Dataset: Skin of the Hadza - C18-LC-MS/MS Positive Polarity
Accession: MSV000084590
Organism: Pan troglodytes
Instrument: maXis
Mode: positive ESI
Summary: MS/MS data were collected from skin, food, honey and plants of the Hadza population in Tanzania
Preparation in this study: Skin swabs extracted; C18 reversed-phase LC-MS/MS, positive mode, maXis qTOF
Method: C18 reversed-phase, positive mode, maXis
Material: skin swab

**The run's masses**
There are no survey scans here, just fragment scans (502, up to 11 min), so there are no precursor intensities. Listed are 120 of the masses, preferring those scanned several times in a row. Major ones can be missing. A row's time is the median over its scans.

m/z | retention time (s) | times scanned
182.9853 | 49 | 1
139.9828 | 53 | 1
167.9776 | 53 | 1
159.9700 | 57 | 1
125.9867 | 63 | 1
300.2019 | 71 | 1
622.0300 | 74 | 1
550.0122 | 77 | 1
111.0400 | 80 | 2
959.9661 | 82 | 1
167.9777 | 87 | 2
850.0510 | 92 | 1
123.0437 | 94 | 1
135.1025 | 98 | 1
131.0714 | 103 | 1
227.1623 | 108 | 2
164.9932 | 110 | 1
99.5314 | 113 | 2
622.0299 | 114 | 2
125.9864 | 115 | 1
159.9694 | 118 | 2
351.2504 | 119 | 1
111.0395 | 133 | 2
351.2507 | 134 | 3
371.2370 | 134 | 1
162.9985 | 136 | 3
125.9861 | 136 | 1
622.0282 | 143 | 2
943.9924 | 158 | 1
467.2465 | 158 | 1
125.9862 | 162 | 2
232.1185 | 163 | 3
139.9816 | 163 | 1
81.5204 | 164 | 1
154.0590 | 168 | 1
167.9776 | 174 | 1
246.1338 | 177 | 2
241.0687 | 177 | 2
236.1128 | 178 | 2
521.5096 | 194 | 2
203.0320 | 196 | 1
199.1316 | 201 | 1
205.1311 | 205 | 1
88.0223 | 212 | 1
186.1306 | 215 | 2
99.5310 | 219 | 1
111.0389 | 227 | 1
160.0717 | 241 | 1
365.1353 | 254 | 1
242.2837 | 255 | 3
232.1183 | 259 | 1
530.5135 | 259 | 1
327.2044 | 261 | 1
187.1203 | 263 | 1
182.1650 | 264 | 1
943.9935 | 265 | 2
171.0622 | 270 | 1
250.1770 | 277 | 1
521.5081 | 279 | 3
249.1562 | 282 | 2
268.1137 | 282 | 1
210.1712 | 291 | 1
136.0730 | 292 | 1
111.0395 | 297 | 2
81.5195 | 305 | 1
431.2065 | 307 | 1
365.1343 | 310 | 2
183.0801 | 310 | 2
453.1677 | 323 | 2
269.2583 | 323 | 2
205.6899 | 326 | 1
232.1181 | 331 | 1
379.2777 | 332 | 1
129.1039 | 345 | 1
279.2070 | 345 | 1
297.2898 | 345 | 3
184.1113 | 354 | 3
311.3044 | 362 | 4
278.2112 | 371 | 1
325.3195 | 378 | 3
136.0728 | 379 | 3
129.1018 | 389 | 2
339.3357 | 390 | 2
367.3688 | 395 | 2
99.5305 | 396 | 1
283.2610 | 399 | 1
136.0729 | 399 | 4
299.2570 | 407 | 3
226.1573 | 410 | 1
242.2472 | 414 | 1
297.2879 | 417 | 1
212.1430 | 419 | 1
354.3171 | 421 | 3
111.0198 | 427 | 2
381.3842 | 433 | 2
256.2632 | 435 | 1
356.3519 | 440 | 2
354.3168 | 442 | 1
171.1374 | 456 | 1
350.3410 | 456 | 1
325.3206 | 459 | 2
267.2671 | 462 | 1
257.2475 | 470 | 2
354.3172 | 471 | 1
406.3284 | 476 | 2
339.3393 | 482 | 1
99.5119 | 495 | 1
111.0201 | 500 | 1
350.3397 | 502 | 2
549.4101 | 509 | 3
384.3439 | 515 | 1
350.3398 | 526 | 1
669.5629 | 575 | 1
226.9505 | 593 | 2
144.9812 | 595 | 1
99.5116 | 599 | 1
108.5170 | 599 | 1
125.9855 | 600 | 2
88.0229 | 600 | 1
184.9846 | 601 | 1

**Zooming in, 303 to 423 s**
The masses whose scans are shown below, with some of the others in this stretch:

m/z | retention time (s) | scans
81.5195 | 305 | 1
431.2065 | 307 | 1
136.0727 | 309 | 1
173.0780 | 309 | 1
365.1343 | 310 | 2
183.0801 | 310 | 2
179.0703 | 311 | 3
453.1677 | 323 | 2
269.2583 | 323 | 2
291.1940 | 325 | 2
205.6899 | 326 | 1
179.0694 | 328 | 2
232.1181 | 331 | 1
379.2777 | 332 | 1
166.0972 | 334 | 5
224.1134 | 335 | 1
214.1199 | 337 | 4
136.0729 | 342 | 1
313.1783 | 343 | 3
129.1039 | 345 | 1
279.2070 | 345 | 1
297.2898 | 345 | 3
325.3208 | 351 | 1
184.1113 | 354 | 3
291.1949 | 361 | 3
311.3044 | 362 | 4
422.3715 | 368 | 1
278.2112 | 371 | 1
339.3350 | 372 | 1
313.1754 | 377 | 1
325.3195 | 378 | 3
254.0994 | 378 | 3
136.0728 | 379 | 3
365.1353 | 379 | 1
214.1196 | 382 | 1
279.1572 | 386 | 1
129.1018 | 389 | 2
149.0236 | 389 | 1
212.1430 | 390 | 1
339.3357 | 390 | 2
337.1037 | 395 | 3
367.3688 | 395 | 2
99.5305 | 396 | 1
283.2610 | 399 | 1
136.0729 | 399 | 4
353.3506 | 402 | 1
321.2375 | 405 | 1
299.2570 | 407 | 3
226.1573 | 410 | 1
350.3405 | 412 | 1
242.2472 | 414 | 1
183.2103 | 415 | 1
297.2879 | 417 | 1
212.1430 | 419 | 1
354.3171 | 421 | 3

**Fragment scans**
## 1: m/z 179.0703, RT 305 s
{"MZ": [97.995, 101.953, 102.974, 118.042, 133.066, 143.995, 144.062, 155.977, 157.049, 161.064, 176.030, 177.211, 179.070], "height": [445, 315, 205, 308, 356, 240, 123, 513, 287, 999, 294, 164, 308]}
Likely formula C10H10O3 ([M+H]+, ion C10H11O3+). Some main peaks are unassigned, so the spectrum may be mixed.

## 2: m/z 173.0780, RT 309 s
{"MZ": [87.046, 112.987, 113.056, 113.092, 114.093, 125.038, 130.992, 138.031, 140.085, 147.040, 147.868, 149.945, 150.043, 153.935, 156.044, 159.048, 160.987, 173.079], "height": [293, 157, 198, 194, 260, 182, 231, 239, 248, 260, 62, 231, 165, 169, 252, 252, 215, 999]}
Mass differences fit C2H4O2 to 113.056.

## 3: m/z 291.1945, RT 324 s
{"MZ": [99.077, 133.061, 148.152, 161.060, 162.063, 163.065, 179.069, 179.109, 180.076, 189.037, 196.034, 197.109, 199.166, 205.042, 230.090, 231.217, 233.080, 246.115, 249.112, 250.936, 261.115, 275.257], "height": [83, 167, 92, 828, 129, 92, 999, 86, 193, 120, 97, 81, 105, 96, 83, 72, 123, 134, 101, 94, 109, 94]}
Tentatively Octinoxate, CCCCC(CC)COC(=O)C=Cc1ccc(OC)cc1 or a related isomer (C18H26O3, [M+H]+). Likely class: Cinnamic acids and derivatives.
Chance of each structure for C18H26O3 [M+H]+:
Octinoxate, CCCCC(CC)COC(=O)C=Cc1ccc(OC)cc1, p=0.32
none of these, p=0.68
Peaks:
161.060: C10H9O2+
179.069: C10H11O3+
179.109: C11H15O2+

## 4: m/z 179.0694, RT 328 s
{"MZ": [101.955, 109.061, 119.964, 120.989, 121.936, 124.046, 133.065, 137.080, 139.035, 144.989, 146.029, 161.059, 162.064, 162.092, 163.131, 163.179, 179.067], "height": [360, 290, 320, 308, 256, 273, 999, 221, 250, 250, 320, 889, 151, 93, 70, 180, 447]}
Tentative composition C10H11O3+. Some main peaks are unassigned, so the spectrum may be mixed.

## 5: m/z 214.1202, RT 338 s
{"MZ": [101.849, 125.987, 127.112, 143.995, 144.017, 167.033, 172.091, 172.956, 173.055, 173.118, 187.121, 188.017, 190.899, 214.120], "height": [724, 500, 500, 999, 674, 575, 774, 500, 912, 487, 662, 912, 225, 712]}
Tentative composition C12H17NNaO+. Another ion of the same compound would help confirm this. Some main peaks are unassigned, so the spectrum may be mixed.

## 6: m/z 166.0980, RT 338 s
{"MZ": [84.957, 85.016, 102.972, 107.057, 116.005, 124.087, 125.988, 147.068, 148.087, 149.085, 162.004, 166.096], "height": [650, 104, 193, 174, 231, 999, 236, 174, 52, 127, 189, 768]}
Tentative composition C8H12N3O+. This scan alone may not settle the call. Some main peaks are unassigned, so the spectrum may be mixed.

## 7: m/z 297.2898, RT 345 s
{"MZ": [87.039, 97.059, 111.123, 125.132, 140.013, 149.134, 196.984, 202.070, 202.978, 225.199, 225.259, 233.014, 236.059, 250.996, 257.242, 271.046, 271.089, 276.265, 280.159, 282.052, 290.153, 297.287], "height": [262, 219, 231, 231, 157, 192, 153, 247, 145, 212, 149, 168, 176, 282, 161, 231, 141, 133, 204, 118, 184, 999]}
Small ions: 125.132 C9H17+.

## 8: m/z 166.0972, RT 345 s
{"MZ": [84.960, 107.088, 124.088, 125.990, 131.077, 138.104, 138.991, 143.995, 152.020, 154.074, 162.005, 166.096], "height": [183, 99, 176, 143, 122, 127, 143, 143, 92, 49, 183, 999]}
Tentative composition C8H12N3O+. This scan alone may not settle the call.

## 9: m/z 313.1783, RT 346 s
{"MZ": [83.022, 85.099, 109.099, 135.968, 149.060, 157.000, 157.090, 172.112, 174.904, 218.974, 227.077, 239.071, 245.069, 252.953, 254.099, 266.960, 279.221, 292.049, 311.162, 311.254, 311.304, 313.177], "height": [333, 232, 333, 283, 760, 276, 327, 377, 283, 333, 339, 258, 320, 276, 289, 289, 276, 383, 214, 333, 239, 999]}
Tentative composition C18H26NaO3+. Another ion of the same compound would help confirm this. Some main peaks are unassigned, so the spectrum may be mixed.

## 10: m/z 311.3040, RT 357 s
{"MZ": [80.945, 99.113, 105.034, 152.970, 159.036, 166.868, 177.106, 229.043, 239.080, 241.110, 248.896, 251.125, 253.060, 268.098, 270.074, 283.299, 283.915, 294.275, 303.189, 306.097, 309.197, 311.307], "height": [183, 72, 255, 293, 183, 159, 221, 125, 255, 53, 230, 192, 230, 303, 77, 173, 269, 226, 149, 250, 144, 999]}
Tentative composition C19H39N2O+. This scan alone may not settle the call. Some main peaks are unassigned, so the spectrum may be mixed.

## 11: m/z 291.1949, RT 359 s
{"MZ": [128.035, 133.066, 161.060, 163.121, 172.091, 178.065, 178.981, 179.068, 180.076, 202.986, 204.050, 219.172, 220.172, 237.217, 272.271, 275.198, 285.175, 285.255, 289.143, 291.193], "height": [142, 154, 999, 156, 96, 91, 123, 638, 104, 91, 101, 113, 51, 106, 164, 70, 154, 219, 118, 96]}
Tentatively Octinoxate, CCCCC(CC)COC(=O)C=Cc1ccc(OC)cc1 or a related isomer (C18H26O3, [M+H]+). Some main peaks are unassigned, so the spectrum may be mixed.

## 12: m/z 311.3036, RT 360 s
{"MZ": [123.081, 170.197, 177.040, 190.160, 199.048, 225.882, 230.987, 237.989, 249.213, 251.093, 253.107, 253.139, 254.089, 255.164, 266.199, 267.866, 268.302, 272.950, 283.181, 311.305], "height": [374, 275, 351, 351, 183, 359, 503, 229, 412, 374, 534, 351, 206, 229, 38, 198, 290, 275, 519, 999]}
Tentative composition C19H39N2O+. This scan alone may not settle the call. Some main peaks are unassigned, so the spectrum may be mixed.

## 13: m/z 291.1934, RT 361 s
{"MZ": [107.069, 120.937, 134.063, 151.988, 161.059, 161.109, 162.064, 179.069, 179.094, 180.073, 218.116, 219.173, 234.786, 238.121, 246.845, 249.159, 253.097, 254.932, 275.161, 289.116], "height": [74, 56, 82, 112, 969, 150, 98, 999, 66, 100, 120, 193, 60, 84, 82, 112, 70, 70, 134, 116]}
Not annotated.

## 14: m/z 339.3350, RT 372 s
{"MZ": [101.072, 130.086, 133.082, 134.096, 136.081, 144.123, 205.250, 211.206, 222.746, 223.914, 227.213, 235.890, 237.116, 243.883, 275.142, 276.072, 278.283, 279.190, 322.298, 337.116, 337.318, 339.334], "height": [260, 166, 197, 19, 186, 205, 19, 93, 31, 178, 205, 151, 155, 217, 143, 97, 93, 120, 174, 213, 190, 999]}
Small ions: 101.072 C4H9N2O+.

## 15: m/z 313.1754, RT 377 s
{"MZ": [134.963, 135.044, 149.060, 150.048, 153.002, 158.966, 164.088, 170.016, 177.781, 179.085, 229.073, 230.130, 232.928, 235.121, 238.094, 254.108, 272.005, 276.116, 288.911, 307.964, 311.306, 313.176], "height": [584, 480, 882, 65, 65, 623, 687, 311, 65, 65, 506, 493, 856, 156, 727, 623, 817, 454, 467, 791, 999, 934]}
Tentative composition C18H26NaO3+. Another ion of the same compound would help confirm this. Some main peaks are unassigned, so the spectrum may be mixed.

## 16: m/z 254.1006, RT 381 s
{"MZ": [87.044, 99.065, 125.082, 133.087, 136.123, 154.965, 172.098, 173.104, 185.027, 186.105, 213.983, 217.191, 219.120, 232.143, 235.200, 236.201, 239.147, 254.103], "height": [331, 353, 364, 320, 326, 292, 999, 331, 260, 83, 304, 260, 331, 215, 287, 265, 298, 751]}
Tentatively 2-[acetyl(2-acetyloxyethyl)amino]ethyl acetate, CC(=O)OCCN(CCOC(C)=O)C(C)=O (C10H17NO5, [M+Na]+).

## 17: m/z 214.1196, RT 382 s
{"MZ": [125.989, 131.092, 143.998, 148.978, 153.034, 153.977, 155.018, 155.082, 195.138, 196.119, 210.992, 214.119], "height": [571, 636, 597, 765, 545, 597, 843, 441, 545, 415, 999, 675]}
Tentative composition C12H17NNaO+. Another ion of the same compound would help confirm this. Some main peaks are unassigned, so the spectrum may be mixed.

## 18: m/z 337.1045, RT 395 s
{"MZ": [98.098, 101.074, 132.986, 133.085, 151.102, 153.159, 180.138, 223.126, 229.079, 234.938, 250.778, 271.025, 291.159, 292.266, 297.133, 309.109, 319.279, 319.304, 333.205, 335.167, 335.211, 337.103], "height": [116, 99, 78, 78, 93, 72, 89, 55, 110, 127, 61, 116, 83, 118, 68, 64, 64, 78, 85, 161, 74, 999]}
Mass differences fit CO to 309.109. Small ions: 98.098 C6H12N+.

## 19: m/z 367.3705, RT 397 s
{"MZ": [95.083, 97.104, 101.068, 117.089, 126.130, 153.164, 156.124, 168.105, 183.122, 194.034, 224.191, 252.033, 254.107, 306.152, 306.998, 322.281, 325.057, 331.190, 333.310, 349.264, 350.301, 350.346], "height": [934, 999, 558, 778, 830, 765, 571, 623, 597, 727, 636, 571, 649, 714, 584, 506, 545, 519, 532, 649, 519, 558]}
Mass differences fit NH3 to 350.346. Small ions: 153.164 C11H21+.

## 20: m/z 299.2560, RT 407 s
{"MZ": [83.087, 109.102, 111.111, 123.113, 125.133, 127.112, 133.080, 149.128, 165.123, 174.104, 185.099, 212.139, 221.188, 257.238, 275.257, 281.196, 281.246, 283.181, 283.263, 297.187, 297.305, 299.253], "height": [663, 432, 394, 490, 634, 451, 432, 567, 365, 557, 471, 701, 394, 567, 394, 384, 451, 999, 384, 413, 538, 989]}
Mass differences fit H2O to 281.246. Small ions: 83.087 C6H11+.

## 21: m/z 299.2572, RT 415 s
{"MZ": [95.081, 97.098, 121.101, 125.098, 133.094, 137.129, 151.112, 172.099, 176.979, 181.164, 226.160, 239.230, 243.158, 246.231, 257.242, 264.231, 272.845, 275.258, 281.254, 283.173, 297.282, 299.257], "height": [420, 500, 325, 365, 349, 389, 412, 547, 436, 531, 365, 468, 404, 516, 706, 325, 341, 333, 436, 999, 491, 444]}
The ion is C18H35O3+. This scan alone may not settle the call. Some main peaks are unassigned, so the spectrum may be mixed.

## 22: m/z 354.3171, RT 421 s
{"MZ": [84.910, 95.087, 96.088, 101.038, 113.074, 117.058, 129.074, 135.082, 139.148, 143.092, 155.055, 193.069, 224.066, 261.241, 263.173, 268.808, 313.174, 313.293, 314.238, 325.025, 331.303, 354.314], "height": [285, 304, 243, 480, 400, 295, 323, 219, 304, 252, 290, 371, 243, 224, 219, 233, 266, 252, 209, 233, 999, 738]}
Small ions: 143.092 C5H11N4O+, 139.148 C10H19+, 95.087 C7H11+.

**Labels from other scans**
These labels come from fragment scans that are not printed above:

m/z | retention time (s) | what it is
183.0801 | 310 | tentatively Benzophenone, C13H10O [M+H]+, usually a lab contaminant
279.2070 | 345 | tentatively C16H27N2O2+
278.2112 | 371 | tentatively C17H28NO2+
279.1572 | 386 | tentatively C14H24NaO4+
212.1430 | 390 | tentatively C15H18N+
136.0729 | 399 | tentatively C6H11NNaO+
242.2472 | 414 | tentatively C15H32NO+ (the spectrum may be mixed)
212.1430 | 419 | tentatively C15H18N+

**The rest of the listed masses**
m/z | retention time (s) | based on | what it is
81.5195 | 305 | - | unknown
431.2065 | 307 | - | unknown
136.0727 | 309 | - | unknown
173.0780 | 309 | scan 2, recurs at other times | unknown (perhaps background, or a peak's tail)
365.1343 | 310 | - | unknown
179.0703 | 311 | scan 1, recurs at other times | probably C10H10O3 [M+H]+ (the spectrum may be mixed) (perhaps background, or a peak's tail)
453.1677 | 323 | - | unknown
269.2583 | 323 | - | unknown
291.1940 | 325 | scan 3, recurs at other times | tentatively Octinoxate or an isomer, C18H26O3 [M+H]+, usually a lab contaminant (perhaps background, or a peak's tail)
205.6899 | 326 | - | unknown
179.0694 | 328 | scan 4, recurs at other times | tentatively C10H11O3+ (the spectrum may be mixed) (perhaps background, or a peak's tail)
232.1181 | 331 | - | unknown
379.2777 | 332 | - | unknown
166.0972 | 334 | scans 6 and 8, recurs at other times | tentatively C8H12N3O+ (the spectrum may be mixed) (perhaps background, or a peak's tail)
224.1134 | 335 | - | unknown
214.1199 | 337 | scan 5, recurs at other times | tentatively C12H17NNaO+ (the spectrum may be mixed) (perhaps background, or a peak's tail)
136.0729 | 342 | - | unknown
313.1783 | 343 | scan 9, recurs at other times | tentatively C18H26NaO3+ (the spectrum may be mixed) (perhaps background, or a peak's tail)
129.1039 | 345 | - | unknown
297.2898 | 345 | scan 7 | unknown
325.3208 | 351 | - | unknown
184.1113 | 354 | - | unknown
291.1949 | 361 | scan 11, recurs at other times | tentatively Octinoxate or an isomer, C18H26O3 [M+H]+ (the spectrum may be mixed), usually a lab contaminant (perhaps background, or a peak's tail)
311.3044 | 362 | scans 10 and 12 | tentatively C19H39N2O+ (the spectrum may be mixed)
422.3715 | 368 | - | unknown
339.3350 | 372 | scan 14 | unknown
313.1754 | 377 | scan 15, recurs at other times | tentatively C18H26NaO3+ (the spectrum may be mixed) (perhaps background, or a peak's tail)
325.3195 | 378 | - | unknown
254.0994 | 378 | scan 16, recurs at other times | tentatively 2-[acetyl(2-acetyloxyethyl)amino]ethyl acetate, C10H17NO5 [M+Na]+, usually a lab contaminant (perhaps background, or a peak's tail)
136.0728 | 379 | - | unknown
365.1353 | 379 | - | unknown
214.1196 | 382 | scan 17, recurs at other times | tentatively C12H17NNaO+ (the spectrum may be mixed) (perhaps background, or a peak's tail)
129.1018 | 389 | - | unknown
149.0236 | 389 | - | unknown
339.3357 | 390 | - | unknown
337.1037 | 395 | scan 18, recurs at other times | unknown (perhaps background, or a peak's tail)
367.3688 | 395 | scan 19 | unknown
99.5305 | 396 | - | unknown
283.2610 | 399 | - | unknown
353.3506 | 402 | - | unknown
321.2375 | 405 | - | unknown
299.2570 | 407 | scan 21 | probably C18H35O3+ (the spectrum may be mixed)
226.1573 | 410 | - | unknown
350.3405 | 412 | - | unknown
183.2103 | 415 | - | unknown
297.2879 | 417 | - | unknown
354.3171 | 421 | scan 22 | unknown